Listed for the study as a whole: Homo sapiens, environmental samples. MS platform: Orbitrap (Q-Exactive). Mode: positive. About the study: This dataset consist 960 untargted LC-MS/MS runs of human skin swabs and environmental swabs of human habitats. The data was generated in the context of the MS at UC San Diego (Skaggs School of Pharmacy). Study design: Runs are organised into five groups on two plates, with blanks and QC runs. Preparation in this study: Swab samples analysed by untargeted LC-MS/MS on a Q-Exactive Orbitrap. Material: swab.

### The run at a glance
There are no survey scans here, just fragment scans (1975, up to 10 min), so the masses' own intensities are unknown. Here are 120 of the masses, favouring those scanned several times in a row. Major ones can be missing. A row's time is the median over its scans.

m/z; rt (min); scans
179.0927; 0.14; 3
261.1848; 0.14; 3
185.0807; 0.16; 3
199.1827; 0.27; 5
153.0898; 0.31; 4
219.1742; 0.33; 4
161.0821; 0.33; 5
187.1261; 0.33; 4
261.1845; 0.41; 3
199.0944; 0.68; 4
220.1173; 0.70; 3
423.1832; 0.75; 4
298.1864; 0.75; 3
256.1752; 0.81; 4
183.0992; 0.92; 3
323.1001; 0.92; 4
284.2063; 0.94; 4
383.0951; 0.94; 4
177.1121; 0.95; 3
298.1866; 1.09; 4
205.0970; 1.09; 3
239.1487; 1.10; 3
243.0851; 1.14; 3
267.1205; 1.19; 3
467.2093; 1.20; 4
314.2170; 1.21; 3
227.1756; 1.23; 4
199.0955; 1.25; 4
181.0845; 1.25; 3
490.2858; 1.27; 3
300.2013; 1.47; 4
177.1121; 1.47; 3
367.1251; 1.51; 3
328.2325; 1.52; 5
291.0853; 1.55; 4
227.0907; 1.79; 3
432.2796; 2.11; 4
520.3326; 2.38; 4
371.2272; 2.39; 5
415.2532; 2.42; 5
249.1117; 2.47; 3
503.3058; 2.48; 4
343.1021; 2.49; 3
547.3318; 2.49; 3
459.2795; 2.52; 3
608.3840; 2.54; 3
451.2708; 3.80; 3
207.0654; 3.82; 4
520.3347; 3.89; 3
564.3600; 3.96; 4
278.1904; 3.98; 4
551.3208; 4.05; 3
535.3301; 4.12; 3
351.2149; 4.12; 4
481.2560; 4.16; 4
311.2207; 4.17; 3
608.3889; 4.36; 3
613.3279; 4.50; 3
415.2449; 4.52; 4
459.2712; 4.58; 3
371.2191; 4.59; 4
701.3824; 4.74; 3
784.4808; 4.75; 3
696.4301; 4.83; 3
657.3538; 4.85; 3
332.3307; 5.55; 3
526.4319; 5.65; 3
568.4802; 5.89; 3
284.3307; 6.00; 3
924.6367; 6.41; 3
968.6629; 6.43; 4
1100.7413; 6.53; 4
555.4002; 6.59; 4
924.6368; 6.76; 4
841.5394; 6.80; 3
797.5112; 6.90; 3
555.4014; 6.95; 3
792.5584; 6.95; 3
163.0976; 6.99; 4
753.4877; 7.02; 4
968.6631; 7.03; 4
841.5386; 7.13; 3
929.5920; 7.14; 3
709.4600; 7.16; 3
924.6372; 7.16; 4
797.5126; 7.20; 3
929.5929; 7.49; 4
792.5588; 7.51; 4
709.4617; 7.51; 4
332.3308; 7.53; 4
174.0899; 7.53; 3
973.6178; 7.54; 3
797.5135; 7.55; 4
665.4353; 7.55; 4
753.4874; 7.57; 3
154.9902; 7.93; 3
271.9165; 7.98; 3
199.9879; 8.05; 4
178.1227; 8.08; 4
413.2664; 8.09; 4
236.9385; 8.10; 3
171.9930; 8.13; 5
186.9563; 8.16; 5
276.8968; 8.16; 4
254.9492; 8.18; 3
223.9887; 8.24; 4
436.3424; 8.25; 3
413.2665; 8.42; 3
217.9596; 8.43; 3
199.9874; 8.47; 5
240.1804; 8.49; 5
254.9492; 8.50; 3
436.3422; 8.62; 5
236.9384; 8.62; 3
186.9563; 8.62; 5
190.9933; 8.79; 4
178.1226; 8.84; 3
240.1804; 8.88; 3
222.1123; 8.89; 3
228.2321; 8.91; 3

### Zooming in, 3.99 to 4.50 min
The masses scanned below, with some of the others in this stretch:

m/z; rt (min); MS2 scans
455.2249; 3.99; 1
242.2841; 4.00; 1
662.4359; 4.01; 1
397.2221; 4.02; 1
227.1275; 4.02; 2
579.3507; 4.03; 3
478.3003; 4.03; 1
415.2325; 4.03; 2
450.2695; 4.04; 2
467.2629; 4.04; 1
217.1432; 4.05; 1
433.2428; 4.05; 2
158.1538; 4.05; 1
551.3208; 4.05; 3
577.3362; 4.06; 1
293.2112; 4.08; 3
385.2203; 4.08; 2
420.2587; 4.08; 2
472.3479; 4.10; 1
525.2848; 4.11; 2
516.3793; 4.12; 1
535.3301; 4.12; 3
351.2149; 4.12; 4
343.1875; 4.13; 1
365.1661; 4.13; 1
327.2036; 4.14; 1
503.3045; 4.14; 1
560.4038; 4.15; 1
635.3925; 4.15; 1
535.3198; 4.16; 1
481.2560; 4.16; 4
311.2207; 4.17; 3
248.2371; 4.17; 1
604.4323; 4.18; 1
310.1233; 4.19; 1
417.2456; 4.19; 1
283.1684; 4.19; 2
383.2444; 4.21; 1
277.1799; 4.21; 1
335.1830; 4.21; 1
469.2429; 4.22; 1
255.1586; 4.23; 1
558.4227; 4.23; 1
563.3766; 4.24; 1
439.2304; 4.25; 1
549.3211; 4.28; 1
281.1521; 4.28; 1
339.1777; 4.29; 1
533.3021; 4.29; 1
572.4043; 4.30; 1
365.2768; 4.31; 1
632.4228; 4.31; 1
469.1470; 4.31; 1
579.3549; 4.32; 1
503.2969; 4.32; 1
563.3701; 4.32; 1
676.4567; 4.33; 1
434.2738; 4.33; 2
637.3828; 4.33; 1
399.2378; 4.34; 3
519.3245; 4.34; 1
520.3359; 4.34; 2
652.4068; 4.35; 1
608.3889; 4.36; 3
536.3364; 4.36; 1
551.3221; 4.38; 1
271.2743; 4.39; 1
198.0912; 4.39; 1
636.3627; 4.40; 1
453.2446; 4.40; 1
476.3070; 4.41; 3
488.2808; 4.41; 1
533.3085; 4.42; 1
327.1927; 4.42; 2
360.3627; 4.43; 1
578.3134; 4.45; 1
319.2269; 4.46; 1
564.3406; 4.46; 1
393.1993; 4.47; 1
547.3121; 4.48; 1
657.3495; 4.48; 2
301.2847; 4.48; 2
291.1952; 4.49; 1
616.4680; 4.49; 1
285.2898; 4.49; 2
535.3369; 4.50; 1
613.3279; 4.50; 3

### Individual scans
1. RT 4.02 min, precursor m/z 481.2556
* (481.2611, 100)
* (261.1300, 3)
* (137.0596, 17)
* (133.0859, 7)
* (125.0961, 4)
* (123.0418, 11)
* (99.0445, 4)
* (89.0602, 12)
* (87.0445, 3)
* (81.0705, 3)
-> Fragments with one fitting formula: 99.0445 C5H7O2+, 89.0602 C4H9O2+, 87.0445 C4H7O2+, 81.0705 C6H9+. Possible markers: 89.0602 (polyethylene glycol unit).

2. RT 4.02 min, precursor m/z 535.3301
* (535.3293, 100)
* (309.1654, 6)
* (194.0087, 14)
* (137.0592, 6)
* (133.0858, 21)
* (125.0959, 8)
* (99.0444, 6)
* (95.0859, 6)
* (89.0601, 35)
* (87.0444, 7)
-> Fragments with one fitting formula: 99.0444 C5H7O2+, 95.0859 C7H11+, 89.0601 C4H9O2+, 87.0444 C4H7O2+. Possible markers: 89.0601 (polyethylene glycol unit).

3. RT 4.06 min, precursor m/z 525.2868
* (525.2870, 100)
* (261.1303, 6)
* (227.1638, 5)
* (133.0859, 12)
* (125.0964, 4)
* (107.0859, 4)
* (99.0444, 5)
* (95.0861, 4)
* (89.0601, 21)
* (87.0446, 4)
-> Tentatively undecaethylene glycol, OCCOCCOCCOCCOCCOCCOCCOCCOCCOCCOCCO (C22H46O12, [M+Na]+). Another ion of the same compound would help confirm this. Estimated probability 0.51.
Peak assignments:
  525.2870 precursor
  261.1303 C10H22NaO6+
  227.1638 C13H23O3+
  125.0964 C8H13O+
  107.0859 C8H11+
  99.0444 C5H7O2+
  95.0861 C7H11+
  89.0601 C4H9O2+
  87.0446 C4H7O2+

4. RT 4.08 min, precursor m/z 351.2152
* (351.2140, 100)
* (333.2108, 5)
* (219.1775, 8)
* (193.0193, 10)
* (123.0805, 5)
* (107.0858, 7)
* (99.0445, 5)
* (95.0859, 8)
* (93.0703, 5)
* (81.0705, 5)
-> Fragments with one fitting formula: 107.0858 C8H11+, 99.0445 C5H7O2+, 95.0859 C7H11+, 93.0703 C7H9+, 81.0705 C6H9+.

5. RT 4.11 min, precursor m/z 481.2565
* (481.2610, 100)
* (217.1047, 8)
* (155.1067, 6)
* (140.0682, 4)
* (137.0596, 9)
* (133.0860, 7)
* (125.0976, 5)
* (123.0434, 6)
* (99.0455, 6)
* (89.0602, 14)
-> Fragments with one fitting formula: 89.0602 C4H9O2+. Possible markers: 89.0602 (polyethylene glycol unit).

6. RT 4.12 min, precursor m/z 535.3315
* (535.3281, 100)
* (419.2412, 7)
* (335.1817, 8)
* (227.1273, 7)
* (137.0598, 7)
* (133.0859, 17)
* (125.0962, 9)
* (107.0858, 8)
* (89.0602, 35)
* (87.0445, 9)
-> Fragments with one fitting formula: 107.0858 C8H11+, 89.0602 C4H9O2+, 87.0445 C4H7O2+. Possible markers: 89.0602 (polyethylene glycol unit).

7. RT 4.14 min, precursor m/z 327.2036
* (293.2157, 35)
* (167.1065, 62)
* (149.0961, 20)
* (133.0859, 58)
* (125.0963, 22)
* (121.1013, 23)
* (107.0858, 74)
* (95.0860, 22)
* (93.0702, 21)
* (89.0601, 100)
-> Neutral losses: H2S to 293.2157. Fragments with one fitting formula: 125.0963 C8H13O+, 121.1013 C9H13+, 107.0858 C8H11+, 95.0860 C7H11+, 93.0702 C7H9+, 89.0601 C4H9O2+. Possible markers: 89.0601 (polyethylene glycol unit).

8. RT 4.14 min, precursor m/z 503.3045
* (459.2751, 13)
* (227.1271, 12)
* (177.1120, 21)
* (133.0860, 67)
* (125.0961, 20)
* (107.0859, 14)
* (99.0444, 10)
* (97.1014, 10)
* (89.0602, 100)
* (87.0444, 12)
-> Elutes with scan 3, and the two masses fit one molecule, C22H46O12, as [M+Na]+ there and [M+H]+ here. [M+H]+ of C22H46O12, probably undecaethylene glycol, OCCOCCOCCOCCOCCOCCOCCOCCOCCOCCOCCO. Estimated probability 0.76.
Chance of each structure for C22H46O12 [M+H]+:
  undecaethylene glycol, OCCOCCOCCOCCOCCOCCOCCOCCOCCOCCOCCO: 0.76
  something else: 0.24
Peak assignments:
  227.1271 C12H19O4+
  125.0961 C8H13O+
  107.0859 C8H11+
  99.0444 C5H7O2+
  97.1014 C7H13+
  89.0602 C4H9O2+
  87.0444 C4H7O2+

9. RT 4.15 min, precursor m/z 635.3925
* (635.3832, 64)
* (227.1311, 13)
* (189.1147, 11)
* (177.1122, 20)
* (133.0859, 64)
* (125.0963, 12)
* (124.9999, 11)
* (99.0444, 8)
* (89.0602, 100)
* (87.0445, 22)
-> Fragments with one fitting formula: 125.0963 C8H13O+, 99.0444 C5H7O2+, 89.0602 C4H9O2+, 87.0445 C4H7O2+. Possible markers: 89.0602 (polyethylene glycol unit).

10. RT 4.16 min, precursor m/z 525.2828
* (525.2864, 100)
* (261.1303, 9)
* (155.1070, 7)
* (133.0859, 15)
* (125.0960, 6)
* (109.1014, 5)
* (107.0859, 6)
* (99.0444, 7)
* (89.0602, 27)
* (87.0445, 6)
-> Appears at about the same time as scan 8, and together they fit one molecule, C22H46O12, as [M+H]+ there and [M+Na]+ here. Going by this scan only: Fragments with one fitting formula: 155.1070 C9H15O2+, 109.1014 C8H13+, 107.0859 C8H11+, 99.0444 C5H7O2+, 89.0602 C4H9O2+, 87.0445 C4H7O2+. Possible markers: 89.0602 (polyethylene glycol unit).

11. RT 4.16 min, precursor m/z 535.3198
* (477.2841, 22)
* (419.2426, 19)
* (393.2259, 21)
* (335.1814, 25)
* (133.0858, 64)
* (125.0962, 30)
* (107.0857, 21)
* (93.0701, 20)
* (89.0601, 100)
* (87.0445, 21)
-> Fragments with one fitting formula: 107.0857 C8H11+, 93.0701 C7H9+, 89.0601 C4H9O2+, 87.0445 C4H7O2+. Possible markers: 89.0601 (polyethylene glycol unit).

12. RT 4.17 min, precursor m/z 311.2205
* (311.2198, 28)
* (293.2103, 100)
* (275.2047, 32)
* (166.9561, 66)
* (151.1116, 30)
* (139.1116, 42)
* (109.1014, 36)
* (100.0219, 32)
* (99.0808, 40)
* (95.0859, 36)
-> Tentative composition C18H31O4+. Estimated probability 0.59.
Peak assignments:
  311.2198 precursor
  293.2103 C18H29O3+
  151.1116 C10H15O+
  139.1116 C9H15O+
  109.1014 C8H13+
  99.0808 C6H11O+
  95.0859 C7H11+

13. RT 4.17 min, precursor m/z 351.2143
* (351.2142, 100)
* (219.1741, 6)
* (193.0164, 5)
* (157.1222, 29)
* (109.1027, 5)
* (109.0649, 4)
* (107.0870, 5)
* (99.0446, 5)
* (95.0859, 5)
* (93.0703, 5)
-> Fragments with one fitting formula: 109.0649 C7H9O+, 99.0446 C5H7O2+, 95.0859 C7H11+, 93.0703 C7H9+.

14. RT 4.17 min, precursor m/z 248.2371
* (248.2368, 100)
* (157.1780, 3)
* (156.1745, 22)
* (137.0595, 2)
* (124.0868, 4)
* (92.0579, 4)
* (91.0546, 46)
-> Likely formula C17H30N ([M]+, ion C17H30N+). Estimated probability 0.72. Class: Benzene and substituted derivatives.
Chance of each structure for C17H30N [M]+:
  Benzyl-dimethyl-octylammonium, CCCCCCCC[N+](C)(C)Cc1ccccc1: 0.20
  something else: 0.80
Peak assignments:
  248.2368 precursor
  156.1745 C10H22N+
  91.0546 C7H7+

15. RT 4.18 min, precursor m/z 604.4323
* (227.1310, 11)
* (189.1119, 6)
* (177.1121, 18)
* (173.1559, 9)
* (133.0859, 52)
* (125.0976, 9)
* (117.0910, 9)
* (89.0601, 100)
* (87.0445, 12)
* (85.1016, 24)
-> Fragments with one fitting formula: 89.0601 C4H9O2+, 87.0445 C4H7O2+, 85.1016 C6H13+. Possible markers: 89.0601 (polyethylene glycol unit). Candidate ion formulas, none certain: C32H63NO7P+ 0.42.

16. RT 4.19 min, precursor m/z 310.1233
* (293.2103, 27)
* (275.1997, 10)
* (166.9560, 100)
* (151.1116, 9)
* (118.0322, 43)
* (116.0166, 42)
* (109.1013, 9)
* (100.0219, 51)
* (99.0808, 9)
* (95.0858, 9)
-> Fragments with one fitting formula: 109.1013 C8H13+, 99.0808 C6H11O+, 95.0858 C7H11+.

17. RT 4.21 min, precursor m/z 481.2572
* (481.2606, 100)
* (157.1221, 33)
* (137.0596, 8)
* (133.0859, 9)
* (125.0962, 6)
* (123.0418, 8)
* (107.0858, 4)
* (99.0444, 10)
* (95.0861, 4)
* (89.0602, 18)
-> Fragments with one fitting formula: 107.0858 C8H11+, 99.0444 C5H7O2+, 95.0861 C7H11+, 89.0602 C4H9O2+. Possible markers: 89.0602 (polyethylene glycol unit).

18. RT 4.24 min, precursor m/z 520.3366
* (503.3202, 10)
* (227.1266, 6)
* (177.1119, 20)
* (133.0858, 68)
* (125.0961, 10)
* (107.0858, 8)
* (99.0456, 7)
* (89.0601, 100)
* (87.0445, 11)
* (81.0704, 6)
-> Fragments with one fitting formula: 107.0858 C8H11+, 89.0601 C4H9O2+, 87.0445 C4H7O2+, 81.0704 C6H9+. Possible markers: 89.0601 (polyethylene glycol unit).

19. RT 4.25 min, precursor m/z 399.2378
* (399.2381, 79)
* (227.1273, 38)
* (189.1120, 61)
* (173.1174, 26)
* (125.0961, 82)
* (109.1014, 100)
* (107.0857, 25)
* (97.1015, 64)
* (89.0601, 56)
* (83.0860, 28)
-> Likely formula C21H34O7 ([M+H]+, ion C21H35O7+). Estimated probability 0.71.
Peak assignments:
  399.2381 precursor
  227.1273 C12H19O4+
  189.1120 C9H17O4+
  173.1174 C9H17O3+
  125.0961 C8H13O+
  109.1014 C8H13+
  107.0857 C8H11+
  97.1015 C7H13+
  89.0601 C4H9O2+
  83.0860 C6H11+

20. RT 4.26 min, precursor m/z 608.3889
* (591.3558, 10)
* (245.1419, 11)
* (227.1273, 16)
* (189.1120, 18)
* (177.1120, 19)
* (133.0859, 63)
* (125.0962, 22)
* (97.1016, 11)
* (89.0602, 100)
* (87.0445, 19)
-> Fragments with one fitting formula: 125.0962 C8H13O+, 97.1016 C7H13+, 89.0602 C4H9O2+, 87.0445 C4H7O2+. Possible markers: 89.0602 (polyethylene glycol unit).

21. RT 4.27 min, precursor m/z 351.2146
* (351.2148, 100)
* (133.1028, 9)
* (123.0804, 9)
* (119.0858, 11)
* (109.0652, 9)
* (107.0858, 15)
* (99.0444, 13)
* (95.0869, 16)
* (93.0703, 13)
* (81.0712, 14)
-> Tentative composition C18H32NaO5+.

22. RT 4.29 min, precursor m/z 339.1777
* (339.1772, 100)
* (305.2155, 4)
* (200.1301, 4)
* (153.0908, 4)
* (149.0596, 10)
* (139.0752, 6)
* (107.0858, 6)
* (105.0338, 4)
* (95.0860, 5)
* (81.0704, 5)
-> Fragments with one fitting formula: 107.0858 C8H11+, 95.0860 C7H11+, 81.0704 C6H9+. Candidate ion formulas, none certain: C16H26F3O4+ 0.18.

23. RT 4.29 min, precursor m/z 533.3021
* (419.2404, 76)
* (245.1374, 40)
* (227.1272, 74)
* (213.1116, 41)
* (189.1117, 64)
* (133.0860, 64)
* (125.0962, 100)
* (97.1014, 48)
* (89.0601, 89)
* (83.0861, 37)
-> Fragments with one fitting formula: 125.0962 C8H13O+, 97.1014 C7H13+, 89.0601 C4H9O2+, 83.0861 C6H11+. Possible markers: 89.0601 (polyethylene glycol unit).

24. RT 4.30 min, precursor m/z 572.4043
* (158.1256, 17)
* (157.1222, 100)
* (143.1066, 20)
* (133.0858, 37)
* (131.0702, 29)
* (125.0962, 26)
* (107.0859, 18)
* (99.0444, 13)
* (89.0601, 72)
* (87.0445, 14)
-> Fragments with one fitting formula: 125.0962 C8H13O+, 107.0859 C8H11+, 99.0444 C5H7O2+, 89.0601 C4H9O2+, 87.0445 C4H7O2+. Possible markers: 89.0601 (polyethylene glycol unit).

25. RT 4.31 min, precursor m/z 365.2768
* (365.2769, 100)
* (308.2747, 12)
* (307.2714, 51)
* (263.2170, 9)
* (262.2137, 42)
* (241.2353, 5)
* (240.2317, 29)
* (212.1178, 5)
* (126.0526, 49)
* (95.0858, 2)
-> [M+Na]+ of C19H38N2O3; probably Lauramidopropyl betaine, CCCCCCCCCCCC(=O)NCCC[N+](C)(C)CC(=O)[O-] or a near isomer. Estimated probability 0.84.
Peak assignments:
  365.2769 precursor
  307.2714 C17H36N2NaO+
  262.2137 C15H29NNaO+
  240.2317 C15H30NO+
  126.0526 C4H9NNaO2+
  95.0858 C7H11+

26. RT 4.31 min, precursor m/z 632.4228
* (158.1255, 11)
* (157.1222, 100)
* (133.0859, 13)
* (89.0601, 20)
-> [M+NH4]+ of C29H58O13, probably CCCCCCC(=O)OCCOCCOCCOCCOCCOCCOCCOCCOCCOCCOCCO. Estimated probability 0.76. Class: Fatty Acyls.
Chance of each structure for C29H58O13 [M+NH4]+:
  CCCCCCC(=O)OCCOCCOCCOCCOCCOCCOCCOCCOCCOCCOCCO: 0.76
  something else: 0.24
Peak assignments:
  157.1222 C9H17O2+
  89.0601 C4H9O2+

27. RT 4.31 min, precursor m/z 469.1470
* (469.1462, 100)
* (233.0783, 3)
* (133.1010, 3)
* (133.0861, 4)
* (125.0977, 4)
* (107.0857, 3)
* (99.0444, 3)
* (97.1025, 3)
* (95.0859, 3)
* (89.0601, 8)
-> Tentative composition C23H26NaO9+.

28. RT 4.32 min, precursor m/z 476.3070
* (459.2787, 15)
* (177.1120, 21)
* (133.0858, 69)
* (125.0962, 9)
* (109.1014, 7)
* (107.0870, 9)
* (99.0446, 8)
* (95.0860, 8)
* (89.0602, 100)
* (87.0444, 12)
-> [M+NH4]+ of C20H42O11, probably decaethylene glycol, OCCOCCOCCOCCOCCOCCOCCOCCOCCOCCO. Estimated probability 0.83. Class: Organooxygen compounds.
Chance of each structure for C20H42O11 [M+NH4]+:
  decaethylene glycol, OCCOCCOCCOCCOCCOCCOCCOCCOCCOCCO: 0.83
  COC(COCCOCCOCCOCCOCCOCCOCCOCCO)OC: 0.05
  something else: 0.12
Peak assignments:
  459.2787 C20H43O11+
  125.0962 C8H13O+
  109.1014 C8H13+
  99.0446 C5H7O2+
  95.0860 C7H11+
  89.0602 C4H9O2+
  87.0444 C4H7O2+

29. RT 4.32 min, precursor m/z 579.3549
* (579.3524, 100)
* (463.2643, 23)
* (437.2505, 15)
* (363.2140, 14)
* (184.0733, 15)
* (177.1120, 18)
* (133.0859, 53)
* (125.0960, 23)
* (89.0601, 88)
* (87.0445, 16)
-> Tentative composition C32H51O9+. This scan alone may not settle the call. Estimated probability 0.83.
Peak assignments:
  579.3524 precursor
  125.0960 C8H13O+
  87.0445 C4H7O2+

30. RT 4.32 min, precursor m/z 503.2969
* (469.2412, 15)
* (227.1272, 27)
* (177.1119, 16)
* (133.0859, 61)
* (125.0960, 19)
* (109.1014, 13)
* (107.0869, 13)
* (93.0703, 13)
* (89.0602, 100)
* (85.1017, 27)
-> Fragments with one fitting formula: 109.1014 C8H13+, 93.0703 C7H9+, 89.0602 C4H9O2+, 85.1017 C6H13+. Possible markers: 89.0602 (polyethylene glycol unit). Candidate ion formulas, none certain: C27H44NaO7+ 0.14.

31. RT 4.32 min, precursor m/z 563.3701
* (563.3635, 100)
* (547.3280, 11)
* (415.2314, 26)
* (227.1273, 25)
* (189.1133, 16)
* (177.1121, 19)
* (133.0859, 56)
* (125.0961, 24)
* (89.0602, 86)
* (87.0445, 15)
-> Fragments with one fitting formula: 89.0602 C4H9O2+, 87.0445 C4H7O2+. Possible markers: 89.0602 (polyethylene glycol unit).

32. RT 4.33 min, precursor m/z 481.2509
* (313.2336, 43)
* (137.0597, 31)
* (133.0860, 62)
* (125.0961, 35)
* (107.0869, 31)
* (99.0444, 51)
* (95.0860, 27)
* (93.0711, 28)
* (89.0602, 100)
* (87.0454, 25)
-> Fragments with one fitting formula: 99.0444 C5H7O2+, 95.0860 C7H11+, 89.0602 C4H9O2+. Possible markers: 89.0602 (polyethylene glycol unit).

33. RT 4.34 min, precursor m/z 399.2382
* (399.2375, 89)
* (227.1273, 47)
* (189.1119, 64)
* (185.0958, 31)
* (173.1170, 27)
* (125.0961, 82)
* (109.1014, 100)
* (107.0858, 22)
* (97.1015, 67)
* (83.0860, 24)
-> Likely formula C21H34O7 ([M+H]+, ion C21H35O7+). Estimated probability 0.72.
Peak assignments:
  399.2375 precursor
  227.1273 C12H19O4+
  189.1119 C9H17O4+
  185.0958 C13H13O+
  173.1170 C9H17O3+
  125.0961 C8H13O+
  109.1014 C8H13+
  107.0858 C8H11+
  97.1015 C7H13+
  83.0860 C6H11+

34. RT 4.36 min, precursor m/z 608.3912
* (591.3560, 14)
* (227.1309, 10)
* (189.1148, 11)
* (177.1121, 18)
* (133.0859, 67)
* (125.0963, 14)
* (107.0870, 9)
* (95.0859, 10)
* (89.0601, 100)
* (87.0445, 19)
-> Fragments with one fitting formula: 125.0963 C8H13O+, 95.0859 C7H11+, 89.0601 C4H9O2+, 87.0445 C4H7O2+. Possible markers: 89.0601 (polyethylene glycol unit).

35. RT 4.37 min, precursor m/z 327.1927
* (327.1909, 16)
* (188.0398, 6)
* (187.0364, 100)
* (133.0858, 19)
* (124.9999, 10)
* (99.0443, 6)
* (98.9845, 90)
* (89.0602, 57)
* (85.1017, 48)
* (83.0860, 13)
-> Fragments with one fitting formula: 99.0443 C5H7O2+, 89.0602 C4H9O2+, 85.1017 C6H13+, 83.0860 C6H11+. Possible markers: 89.0602 (polyethylene glycol unit). Candidate ion formulas, none certain: C14H32O6P+ 0.27.

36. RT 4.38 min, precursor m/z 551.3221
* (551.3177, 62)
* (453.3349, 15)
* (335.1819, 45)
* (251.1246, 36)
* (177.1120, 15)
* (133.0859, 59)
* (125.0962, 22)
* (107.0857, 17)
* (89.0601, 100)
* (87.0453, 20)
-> Fragments with one fitting formula: 125.0962 C8H13O+, 107.0857 C8H11+, 89.0601 C4H9O2+. Possible markers: 89.0601 (polyethylene glycol unit).

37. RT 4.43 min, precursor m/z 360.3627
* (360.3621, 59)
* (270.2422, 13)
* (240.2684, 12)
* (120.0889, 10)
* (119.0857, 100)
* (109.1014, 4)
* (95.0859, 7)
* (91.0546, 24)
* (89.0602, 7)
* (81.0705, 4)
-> [M]+ of C25H46N; a weak lead is Cetalkonium, CCCCCCCCCCCCCCCC[N+](C)(C)Cc1ccccc1 or something close to it. Estimated probability 0.53.
Peak assignments:
  360.3621 precursor
  240.2684 C16H34N+
  119.0857 C9H11+
  109.1014 C8H13+
  95.0859 C7H11+
  91.0546 C7H7+
  81.0705 C6H9+

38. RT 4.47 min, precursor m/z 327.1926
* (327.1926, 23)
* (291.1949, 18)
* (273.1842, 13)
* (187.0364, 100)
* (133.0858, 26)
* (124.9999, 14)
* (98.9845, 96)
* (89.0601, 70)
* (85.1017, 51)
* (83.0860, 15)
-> Tentative composition C14H32O6P+. This spectrum alone may not be enough to confirm it. Estimated probability 0.55.
Peak assignments:
  327.1926 precursor
  187.0364 C4H12O6P+
  124.9999 C2H6O4P+
  98.9845 H4O4P+
  89.0601 C4H9O2+
  85.1017 C6H13+
  83.0860 C6H11+

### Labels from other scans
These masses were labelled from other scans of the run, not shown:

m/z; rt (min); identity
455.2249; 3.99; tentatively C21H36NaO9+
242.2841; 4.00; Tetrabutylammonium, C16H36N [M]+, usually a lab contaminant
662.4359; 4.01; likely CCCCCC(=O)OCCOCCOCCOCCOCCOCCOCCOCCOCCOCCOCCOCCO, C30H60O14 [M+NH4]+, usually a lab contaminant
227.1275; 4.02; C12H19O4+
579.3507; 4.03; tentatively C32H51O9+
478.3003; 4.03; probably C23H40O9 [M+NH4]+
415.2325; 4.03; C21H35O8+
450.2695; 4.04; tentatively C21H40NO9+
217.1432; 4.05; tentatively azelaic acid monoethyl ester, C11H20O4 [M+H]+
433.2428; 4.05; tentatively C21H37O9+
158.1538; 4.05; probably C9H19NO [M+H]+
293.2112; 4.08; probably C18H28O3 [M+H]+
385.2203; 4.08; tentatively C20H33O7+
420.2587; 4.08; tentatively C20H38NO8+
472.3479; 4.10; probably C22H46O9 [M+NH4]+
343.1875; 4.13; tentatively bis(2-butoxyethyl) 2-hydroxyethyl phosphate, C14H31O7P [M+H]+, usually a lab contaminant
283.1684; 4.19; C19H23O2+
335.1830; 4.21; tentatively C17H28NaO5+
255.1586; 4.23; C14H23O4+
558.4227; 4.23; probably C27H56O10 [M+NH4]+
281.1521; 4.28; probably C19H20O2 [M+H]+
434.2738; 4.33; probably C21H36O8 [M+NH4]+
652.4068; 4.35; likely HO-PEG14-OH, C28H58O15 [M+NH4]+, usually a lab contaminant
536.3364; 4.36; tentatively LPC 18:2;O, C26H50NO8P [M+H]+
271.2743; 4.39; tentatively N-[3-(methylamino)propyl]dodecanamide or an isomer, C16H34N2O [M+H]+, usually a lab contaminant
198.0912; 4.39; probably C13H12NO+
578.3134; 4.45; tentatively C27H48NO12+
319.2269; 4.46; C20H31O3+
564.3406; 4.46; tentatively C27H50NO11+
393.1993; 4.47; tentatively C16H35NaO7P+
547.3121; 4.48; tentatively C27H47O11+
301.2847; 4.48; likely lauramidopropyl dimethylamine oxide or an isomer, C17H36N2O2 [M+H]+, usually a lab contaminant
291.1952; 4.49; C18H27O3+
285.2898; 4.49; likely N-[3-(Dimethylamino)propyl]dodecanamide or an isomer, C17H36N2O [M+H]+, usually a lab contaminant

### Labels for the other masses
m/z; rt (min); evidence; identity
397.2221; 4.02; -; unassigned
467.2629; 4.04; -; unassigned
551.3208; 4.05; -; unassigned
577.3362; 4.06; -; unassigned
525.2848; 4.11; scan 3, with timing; probably [M+Na]+ of the molecule that gives 503.3045 (likely undecaethylene glycol), usually a lab contaminant
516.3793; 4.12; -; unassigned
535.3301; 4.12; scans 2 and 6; unassigned
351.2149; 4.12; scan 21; tentatively C18H32NaO5+
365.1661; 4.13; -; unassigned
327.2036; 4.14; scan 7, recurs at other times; unassigned (perhaps background, or a peak's tail)
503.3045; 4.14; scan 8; likely undecaethylene glycol, C22H46O12 [M+H]+, usually a lab contaminant
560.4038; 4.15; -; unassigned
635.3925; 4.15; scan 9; unassigned
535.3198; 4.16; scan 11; unassigned
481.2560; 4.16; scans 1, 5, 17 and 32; unassigned
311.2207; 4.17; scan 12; tentatively C18H31O4+
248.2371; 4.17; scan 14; probably C17H30N [M]+
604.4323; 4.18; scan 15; unassigned
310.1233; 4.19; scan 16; unassigned
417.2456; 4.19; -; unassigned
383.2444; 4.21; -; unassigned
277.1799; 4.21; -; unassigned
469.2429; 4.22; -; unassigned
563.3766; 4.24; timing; probably [M+Na]+ of the molecule that gives 558.4227 (C27H56O10)
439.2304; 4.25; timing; probably [M+Na]+ of the molecule that gives 434.2738 (C21H36O8)
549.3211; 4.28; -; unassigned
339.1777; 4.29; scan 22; unassigned
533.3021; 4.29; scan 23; unassigned
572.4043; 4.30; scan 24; unassigned
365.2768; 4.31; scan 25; likely Lauramidopropyl betaine or an isomer, C19H38N2O3 [M+Na]+, usually a lab contaminant
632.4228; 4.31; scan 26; likely CCCCCCC(=O)OCCOCCOCCOCCOCCOCCOCCOCCOCCOCCOCCO, C29H58O13 [M+NH4]+, usually a lab contaminant
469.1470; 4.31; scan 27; tentatively C23H26NaO9+
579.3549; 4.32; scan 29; tentatively C32H51O9+
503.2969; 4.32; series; probably a PEG-type polymer or detergent, in a series 44.026 Da apart in neutral mass
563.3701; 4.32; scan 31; unassigned
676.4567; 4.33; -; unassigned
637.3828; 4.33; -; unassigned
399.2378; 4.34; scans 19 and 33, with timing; probably [M+H-H2O]+ of the molecule that gives 434.2738 (C21H36O8)
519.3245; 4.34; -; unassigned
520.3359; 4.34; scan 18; unassigned
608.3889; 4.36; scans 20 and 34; unassigned
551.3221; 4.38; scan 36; unassigned
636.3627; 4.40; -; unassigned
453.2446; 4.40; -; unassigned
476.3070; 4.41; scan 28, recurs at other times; likely decaethylene glycol, C20H42O11 [M+NH4]+, usually a lab contaminant (perhaps background, or a peak's tail)
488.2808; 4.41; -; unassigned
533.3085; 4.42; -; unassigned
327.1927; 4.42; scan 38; tentatively C14H32O6P+, in a PEG-type series, so probably a contaminant
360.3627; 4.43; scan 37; tentatively Cetalkonium or an isomer, C25H46N [M]+, usually a lab contaminant
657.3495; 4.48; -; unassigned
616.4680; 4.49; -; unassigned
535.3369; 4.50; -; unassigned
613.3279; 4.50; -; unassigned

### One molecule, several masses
- At 4.14 min, 2 masses probably come from one molecule, likely undecaethylene glycol (C22H46O12), usually a lab contaminant: 503.3045 [M+H]+ and 525.2848 [M+Na]+.
- At 4.23 min, 2 masses probably come from one molecule, C27H56O10: 558.4227 [M+NH4]+ and 563.3766 [M+Na]+.
- At 4.33 min, 3 masses probably come from one molecule, C21H36O8: 434.2738 [M+NH4]+, 439.2304 [M+Na]+ and 399.2378 [M+H-H2O]+.